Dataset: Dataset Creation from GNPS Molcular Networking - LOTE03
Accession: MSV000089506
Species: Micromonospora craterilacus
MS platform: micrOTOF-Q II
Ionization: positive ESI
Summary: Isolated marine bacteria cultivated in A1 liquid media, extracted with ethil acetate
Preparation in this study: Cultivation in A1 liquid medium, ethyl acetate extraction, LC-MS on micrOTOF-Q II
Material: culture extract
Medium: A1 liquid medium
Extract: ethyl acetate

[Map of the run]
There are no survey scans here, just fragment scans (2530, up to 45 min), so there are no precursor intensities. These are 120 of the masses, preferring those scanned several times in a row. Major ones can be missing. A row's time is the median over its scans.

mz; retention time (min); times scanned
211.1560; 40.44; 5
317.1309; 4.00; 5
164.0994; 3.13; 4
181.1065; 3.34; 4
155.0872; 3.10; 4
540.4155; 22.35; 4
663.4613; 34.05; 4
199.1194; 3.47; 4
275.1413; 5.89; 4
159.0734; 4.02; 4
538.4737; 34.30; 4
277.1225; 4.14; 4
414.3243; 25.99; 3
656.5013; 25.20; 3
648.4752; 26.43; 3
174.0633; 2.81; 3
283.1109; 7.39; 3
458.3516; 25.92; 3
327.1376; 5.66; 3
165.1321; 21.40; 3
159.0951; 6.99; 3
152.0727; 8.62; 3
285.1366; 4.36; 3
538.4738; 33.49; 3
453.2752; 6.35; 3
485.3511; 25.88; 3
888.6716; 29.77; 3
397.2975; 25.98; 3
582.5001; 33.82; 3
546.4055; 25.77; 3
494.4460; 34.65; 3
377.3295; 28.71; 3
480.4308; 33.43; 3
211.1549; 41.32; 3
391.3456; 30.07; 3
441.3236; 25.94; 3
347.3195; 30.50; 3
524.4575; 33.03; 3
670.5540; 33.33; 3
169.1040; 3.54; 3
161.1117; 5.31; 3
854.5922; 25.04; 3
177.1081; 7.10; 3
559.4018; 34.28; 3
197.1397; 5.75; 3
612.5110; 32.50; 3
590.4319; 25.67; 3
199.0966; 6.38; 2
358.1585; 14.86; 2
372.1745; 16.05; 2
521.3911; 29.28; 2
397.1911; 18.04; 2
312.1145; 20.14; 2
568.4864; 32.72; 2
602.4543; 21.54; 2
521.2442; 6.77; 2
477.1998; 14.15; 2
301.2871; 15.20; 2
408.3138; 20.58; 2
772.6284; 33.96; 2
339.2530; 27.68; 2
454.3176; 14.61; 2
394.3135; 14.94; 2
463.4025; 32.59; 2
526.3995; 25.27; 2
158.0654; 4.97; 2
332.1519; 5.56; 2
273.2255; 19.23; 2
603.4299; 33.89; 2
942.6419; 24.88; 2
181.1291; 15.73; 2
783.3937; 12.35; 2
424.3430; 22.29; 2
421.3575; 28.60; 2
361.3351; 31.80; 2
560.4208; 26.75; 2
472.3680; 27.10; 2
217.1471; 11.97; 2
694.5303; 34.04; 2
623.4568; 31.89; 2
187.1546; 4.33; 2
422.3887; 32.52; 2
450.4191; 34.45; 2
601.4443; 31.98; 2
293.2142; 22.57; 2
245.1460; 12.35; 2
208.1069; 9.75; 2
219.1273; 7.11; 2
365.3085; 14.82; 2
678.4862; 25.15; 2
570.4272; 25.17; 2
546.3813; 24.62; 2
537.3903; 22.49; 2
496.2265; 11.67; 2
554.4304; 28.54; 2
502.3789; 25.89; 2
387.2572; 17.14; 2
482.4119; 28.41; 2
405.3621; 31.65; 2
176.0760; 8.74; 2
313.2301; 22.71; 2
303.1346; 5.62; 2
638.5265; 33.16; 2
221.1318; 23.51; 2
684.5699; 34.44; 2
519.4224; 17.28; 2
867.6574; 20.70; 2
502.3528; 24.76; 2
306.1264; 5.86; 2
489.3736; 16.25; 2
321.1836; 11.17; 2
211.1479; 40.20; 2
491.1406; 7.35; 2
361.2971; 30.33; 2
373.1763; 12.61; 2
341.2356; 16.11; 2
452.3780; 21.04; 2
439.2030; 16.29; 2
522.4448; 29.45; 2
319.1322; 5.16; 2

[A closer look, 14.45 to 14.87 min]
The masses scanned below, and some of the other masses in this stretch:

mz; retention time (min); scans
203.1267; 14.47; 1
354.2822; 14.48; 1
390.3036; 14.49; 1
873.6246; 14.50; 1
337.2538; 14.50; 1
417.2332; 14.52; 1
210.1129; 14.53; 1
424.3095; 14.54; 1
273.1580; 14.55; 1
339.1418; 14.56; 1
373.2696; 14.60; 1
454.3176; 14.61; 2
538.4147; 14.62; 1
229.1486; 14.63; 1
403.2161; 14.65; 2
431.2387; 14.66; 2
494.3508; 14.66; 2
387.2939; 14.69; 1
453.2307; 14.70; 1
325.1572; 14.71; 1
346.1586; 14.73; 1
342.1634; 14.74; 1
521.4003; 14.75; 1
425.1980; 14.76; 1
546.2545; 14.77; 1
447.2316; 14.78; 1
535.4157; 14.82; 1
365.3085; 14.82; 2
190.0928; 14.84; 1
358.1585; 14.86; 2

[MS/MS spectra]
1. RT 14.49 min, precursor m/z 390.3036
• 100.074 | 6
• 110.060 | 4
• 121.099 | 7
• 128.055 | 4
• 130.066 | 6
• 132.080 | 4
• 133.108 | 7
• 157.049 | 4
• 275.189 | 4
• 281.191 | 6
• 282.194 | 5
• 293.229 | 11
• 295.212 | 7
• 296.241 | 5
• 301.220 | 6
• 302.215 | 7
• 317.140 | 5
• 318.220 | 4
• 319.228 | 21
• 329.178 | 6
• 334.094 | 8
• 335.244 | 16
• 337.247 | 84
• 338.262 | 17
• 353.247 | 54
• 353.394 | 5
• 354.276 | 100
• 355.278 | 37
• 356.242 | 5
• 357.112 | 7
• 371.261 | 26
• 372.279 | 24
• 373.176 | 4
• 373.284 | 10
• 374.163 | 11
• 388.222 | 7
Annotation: Best ion formula, uncertain: C24H40NO3+. Much of the strong signal is not assigned to this ion.

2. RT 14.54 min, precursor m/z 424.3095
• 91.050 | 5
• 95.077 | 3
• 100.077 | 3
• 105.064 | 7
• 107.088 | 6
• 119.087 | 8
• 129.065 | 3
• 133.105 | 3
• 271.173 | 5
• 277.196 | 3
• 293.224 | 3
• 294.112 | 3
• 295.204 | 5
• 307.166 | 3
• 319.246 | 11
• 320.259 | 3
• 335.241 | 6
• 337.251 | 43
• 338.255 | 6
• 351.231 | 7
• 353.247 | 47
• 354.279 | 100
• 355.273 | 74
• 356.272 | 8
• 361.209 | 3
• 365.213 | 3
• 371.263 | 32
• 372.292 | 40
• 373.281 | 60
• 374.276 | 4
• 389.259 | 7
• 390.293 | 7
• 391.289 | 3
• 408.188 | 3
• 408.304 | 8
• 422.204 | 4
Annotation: Best ion formula, uncertain: C24H42NO5+. (p = 0.65).
Assigned peaks: m/z 119.087 C9H11+; m/z 295.204 C21H27O+; m/z 319.246 C17H35O5+; m/z 335.241 C24H31O+; m/z 353.247 C24H33O2+; m/z 371.263 C24H35O3+ (loss of 2 H2O + NH3)
Possible structures (probability): 3-alpha-7-beta-12-keto, CC(CCC(=O)O)C1CCC2C3C(O)CC4CC(O)CCC4(C)C3CC(=O)C12C as [M+NH4]+: 16%; CC(CCC(=O)ON)C1CCC2C3C(O)CC4CC(O)CCC4(C)C3CC(O)C12C as [M+H]+: 5%; none of these: 79%

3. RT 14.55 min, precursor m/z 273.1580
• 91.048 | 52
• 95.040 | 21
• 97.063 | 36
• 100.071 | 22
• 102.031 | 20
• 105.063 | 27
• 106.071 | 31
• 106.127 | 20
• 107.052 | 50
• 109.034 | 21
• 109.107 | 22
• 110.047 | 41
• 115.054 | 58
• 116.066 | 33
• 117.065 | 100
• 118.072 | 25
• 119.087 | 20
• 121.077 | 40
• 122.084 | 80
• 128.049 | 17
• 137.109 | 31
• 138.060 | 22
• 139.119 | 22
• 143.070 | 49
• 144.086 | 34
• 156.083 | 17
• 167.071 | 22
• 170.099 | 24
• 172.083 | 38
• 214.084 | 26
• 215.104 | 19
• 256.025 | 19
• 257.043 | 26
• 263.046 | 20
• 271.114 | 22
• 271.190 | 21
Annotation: Losses from the precursor: C3H9N to 214.084. Low-mass fragments fit 137.109 C8H13N2+.

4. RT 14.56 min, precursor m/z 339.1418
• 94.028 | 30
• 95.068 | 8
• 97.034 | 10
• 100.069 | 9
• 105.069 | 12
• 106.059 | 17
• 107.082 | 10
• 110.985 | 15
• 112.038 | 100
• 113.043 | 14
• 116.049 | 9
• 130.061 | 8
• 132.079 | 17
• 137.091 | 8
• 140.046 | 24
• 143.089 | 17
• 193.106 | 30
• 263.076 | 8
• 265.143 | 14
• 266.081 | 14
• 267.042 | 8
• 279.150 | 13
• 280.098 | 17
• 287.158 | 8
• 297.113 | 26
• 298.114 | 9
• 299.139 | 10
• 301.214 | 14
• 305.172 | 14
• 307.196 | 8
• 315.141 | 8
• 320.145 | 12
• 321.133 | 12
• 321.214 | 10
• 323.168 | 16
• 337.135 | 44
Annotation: Losses from the precursor: H2O to 321.133, C2H2O3 to 265.143.

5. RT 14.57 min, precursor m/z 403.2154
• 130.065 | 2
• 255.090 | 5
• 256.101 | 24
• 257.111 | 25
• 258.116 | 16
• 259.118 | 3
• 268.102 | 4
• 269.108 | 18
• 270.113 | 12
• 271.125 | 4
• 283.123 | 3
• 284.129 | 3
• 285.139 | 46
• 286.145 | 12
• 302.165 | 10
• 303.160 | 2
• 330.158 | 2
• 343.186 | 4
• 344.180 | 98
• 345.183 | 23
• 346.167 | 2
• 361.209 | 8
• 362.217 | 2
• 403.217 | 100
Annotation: Candidate ion formulas, none certain: C23H32ClN2O2+ 0.15.

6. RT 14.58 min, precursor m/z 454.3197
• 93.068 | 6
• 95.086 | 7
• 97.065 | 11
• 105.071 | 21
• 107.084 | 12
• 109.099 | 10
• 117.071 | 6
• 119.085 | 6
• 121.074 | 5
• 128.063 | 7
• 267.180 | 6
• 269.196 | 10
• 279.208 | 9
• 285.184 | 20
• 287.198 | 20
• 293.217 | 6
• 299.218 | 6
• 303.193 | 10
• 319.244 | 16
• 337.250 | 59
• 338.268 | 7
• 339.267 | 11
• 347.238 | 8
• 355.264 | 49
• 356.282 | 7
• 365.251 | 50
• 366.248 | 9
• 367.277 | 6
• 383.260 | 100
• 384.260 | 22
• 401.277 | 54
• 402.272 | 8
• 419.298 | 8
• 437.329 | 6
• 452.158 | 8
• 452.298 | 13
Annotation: Best ion formula, uncertain: C25H44NO6+. (p = 0.61).
Assigned peaks: m/z 95.086 C7H11+; m/z 97.065 C6H9O+; m/z 105.071 C8H9+; m/z 107.084 C8H11+; m/z 117.071 C9H9+; m/z 119.085 C9H11+; m/z 267.180 C12H27O6+; m/z 319.244 C24H31+; m/z 337.250 C24H33O+; m/z 338.268 C20H36NO3+; m/z 339.267 C24H35O+; m/z 355.264 C24H35O2+; m/z 356.282 C20H38NO4+ (loss of C5H6O2); m/z 365.251 C25H33O2+; m/z 383.260 C25H35O3+

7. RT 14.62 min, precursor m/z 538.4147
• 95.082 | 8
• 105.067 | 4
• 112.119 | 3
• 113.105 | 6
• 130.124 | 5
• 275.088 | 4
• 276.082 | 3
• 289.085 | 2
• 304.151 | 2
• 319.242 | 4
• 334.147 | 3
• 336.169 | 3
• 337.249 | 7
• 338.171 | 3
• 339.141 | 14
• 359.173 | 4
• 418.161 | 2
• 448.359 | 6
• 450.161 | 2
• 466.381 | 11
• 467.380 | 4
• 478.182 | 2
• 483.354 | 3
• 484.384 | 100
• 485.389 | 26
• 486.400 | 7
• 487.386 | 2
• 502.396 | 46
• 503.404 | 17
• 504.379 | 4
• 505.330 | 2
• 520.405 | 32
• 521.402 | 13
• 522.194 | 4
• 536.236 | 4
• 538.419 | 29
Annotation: Best ion formula, uncertain: C31H56NO6+. (p = 0.57).
Assigned peaks: m/z 130.124 C7H16NO+; m/z 484.384 C31H50NO3+ (loss of 3 H2O); m/z 520.405 C31H54NO5+ (loss of H2O)

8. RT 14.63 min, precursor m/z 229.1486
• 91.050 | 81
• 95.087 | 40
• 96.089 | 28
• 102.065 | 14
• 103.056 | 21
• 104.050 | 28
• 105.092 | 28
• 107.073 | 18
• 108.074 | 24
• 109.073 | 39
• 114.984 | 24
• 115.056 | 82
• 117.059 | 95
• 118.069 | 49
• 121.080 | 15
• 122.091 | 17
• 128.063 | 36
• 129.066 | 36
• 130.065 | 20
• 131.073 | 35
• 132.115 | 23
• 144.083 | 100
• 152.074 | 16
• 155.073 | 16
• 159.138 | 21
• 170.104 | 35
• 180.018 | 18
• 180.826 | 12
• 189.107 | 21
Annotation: Low-mass fragments fit 95.087 C7H11+.

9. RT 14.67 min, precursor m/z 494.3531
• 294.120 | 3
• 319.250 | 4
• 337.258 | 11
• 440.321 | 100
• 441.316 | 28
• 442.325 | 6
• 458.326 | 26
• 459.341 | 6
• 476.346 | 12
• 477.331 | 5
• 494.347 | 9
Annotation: Ion C28H48NO6+, likely [M+H]+ of C28H47NO6; structure open. (p = 0.81).
Assigned peaks: m/z 337.258 C17H37O6+; m/z 440.321 C28H42NO3+ (loss of 3 H2O); m/z 458.326 C28H44NO4+ (loss of 2 H2O); m/z 494.347 C28H48NO6+ (precursor)
Possible structures for C28H47NO6 [M+H]+ (probability): CCOC(=O)CNC(=O)CCC(C)C1CCC2C3C(O)CC4CC(O)CCC4(C)C3CC(O)C12C: 19%; none of these: 81%

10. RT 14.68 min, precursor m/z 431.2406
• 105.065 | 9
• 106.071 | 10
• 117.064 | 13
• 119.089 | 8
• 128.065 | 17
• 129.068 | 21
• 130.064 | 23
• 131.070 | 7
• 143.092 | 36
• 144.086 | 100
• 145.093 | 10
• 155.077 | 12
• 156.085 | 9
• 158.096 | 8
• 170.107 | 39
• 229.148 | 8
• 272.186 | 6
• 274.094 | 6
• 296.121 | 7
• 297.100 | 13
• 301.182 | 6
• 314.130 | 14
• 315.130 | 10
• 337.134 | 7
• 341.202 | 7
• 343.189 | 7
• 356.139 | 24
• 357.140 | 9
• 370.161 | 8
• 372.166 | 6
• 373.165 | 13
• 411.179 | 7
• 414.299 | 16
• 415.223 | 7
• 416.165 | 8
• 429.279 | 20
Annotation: No annotation.

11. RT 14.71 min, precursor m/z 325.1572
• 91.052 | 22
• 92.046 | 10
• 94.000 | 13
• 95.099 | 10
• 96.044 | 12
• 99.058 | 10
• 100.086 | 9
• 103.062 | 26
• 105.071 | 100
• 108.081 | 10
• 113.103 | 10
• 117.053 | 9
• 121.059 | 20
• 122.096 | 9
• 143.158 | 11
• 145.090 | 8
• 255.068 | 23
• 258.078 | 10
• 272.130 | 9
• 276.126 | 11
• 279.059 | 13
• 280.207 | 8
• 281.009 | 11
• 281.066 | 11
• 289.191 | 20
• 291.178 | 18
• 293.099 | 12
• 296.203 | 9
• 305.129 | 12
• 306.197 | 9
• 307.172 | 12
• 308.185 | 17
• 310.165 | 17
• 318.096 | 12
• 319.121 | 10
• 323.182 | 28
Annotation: Candidate ion formulas, none certain: C19H21N2O3+ 0.15. Low-mass fragments fit 117.053 C5H9O3+.

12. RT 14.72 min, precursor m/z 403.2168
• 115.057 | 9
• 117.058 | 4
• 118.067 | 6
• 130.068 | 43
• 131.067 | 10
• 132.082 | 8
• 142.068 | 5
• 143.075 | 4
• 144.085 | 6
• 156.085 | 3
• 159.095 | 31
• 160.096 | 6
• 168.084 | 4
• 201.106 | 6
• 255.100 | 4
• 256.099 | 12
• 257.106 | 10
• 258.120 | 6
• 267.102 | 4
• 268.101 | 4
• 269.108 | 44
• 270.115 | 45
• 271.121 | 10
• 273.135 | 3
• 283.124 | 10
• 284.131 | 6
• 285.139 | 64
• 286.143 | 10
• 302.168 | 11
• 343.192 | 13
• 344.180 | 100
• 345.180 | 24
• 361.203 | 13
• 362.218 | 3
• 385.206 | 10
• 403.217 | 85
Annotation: Losses from the precursor: H2O to 385.206, C2H2O to 361.203, C2H4O2 to 343.192.

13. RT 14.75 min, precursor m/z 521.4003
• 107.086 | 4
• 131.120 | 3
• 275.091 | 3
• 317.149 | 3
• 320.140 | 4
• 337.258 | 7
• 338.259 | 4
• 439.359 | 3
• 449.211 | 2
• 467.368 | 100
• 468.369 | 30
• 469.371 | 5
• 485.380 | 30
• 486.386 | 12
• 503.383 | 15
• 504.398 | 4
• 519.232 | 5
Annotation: Best ion formula, uncertain: C30H53N2O5+. (p = 0.58).
Assigned peaks: m/z 467.368 C30H47N2O2+ (loss of 3 H2O); m/z 485.380 C30H49N2O3+ (loss of 2 H2O); m/z 503.383 C30H51N2O4+ (loss of H2O)

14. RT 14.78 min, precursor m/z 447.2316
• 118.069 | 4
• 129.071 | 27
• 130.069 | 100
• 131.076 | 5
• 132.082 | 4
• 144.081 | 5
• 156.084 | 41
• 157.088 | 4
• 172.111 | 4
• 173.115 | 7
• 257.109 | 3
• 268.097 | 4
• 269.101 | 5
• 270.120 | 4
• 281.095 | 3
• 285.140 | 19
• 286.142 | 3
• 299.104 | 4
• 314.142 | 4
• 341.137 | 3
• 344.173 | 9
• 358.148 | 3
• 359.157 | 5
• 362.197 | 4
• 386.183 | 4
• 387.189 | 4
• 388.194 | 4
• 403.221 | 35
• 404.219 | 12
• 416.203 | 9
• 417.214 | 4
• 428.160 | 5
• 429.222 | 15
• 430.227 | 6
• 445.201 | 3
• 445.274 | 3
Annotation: Candidate ion formulas, none certain: C24H35N2O4S+ 0.23. Losses from the precursor: H2O to 429.222.

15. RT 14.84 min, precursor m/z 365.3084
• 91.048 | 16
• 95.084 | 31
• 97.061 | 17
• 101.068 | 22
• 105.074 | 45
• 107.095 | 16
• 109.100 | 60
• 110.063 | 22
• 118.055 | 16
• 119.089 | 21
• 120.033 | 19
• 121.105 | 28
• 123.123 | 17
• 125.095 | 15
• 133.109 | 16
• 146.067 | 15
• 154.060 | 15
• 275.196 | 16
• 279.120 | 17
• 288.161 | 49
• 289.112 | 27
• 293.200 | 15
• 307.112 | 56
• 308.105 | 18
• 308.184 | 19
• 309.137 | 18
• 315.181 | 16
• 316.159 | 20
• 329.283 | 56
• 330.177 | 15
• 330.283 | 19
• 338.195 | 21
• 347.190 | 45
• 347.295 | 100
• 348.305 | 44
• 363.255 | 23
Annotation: Best ion formula, uncertain: C23H41O3+. Much of the strong signal is not assigned to this ion.

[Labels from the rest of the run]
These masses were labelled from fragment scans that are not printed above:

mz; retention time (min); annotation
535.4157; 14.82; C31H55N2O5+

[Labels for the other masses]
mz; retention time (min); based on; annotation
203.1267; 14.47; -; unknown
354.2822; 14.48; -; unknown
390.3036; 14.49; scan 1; tentatively C24H40NO3+ (the spectrum may be mixed)
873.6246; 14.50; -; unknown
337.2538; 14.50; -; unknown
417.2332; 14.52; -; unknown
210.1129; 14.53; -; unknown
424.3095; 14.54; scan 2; tentatively C24H42NO5+
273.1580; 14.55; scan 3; unknown
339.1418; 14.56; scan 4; unknown
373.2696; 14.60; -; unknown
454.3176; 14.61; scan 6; tentatively C25H44NO6+
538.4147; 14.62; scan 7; tentatively C31H56NO6+
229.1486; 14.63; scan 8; unknown
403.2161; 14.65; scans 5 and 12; unknown
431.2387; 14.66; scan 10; unknown
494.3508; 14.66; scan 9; probably C28H47NO6 [M+H]+
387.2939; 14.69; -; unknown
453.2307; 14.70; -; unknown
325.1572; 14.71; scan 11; unknown
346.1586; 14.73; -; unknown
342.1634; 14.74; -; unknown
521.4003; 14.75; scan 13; tentatively C30H53N2O5+
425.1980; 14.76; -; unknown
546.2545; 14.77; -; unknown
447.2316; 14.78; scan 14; unknown
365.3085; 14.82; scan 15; tentatively C23H41O3+ (the spectrum may be mixed)
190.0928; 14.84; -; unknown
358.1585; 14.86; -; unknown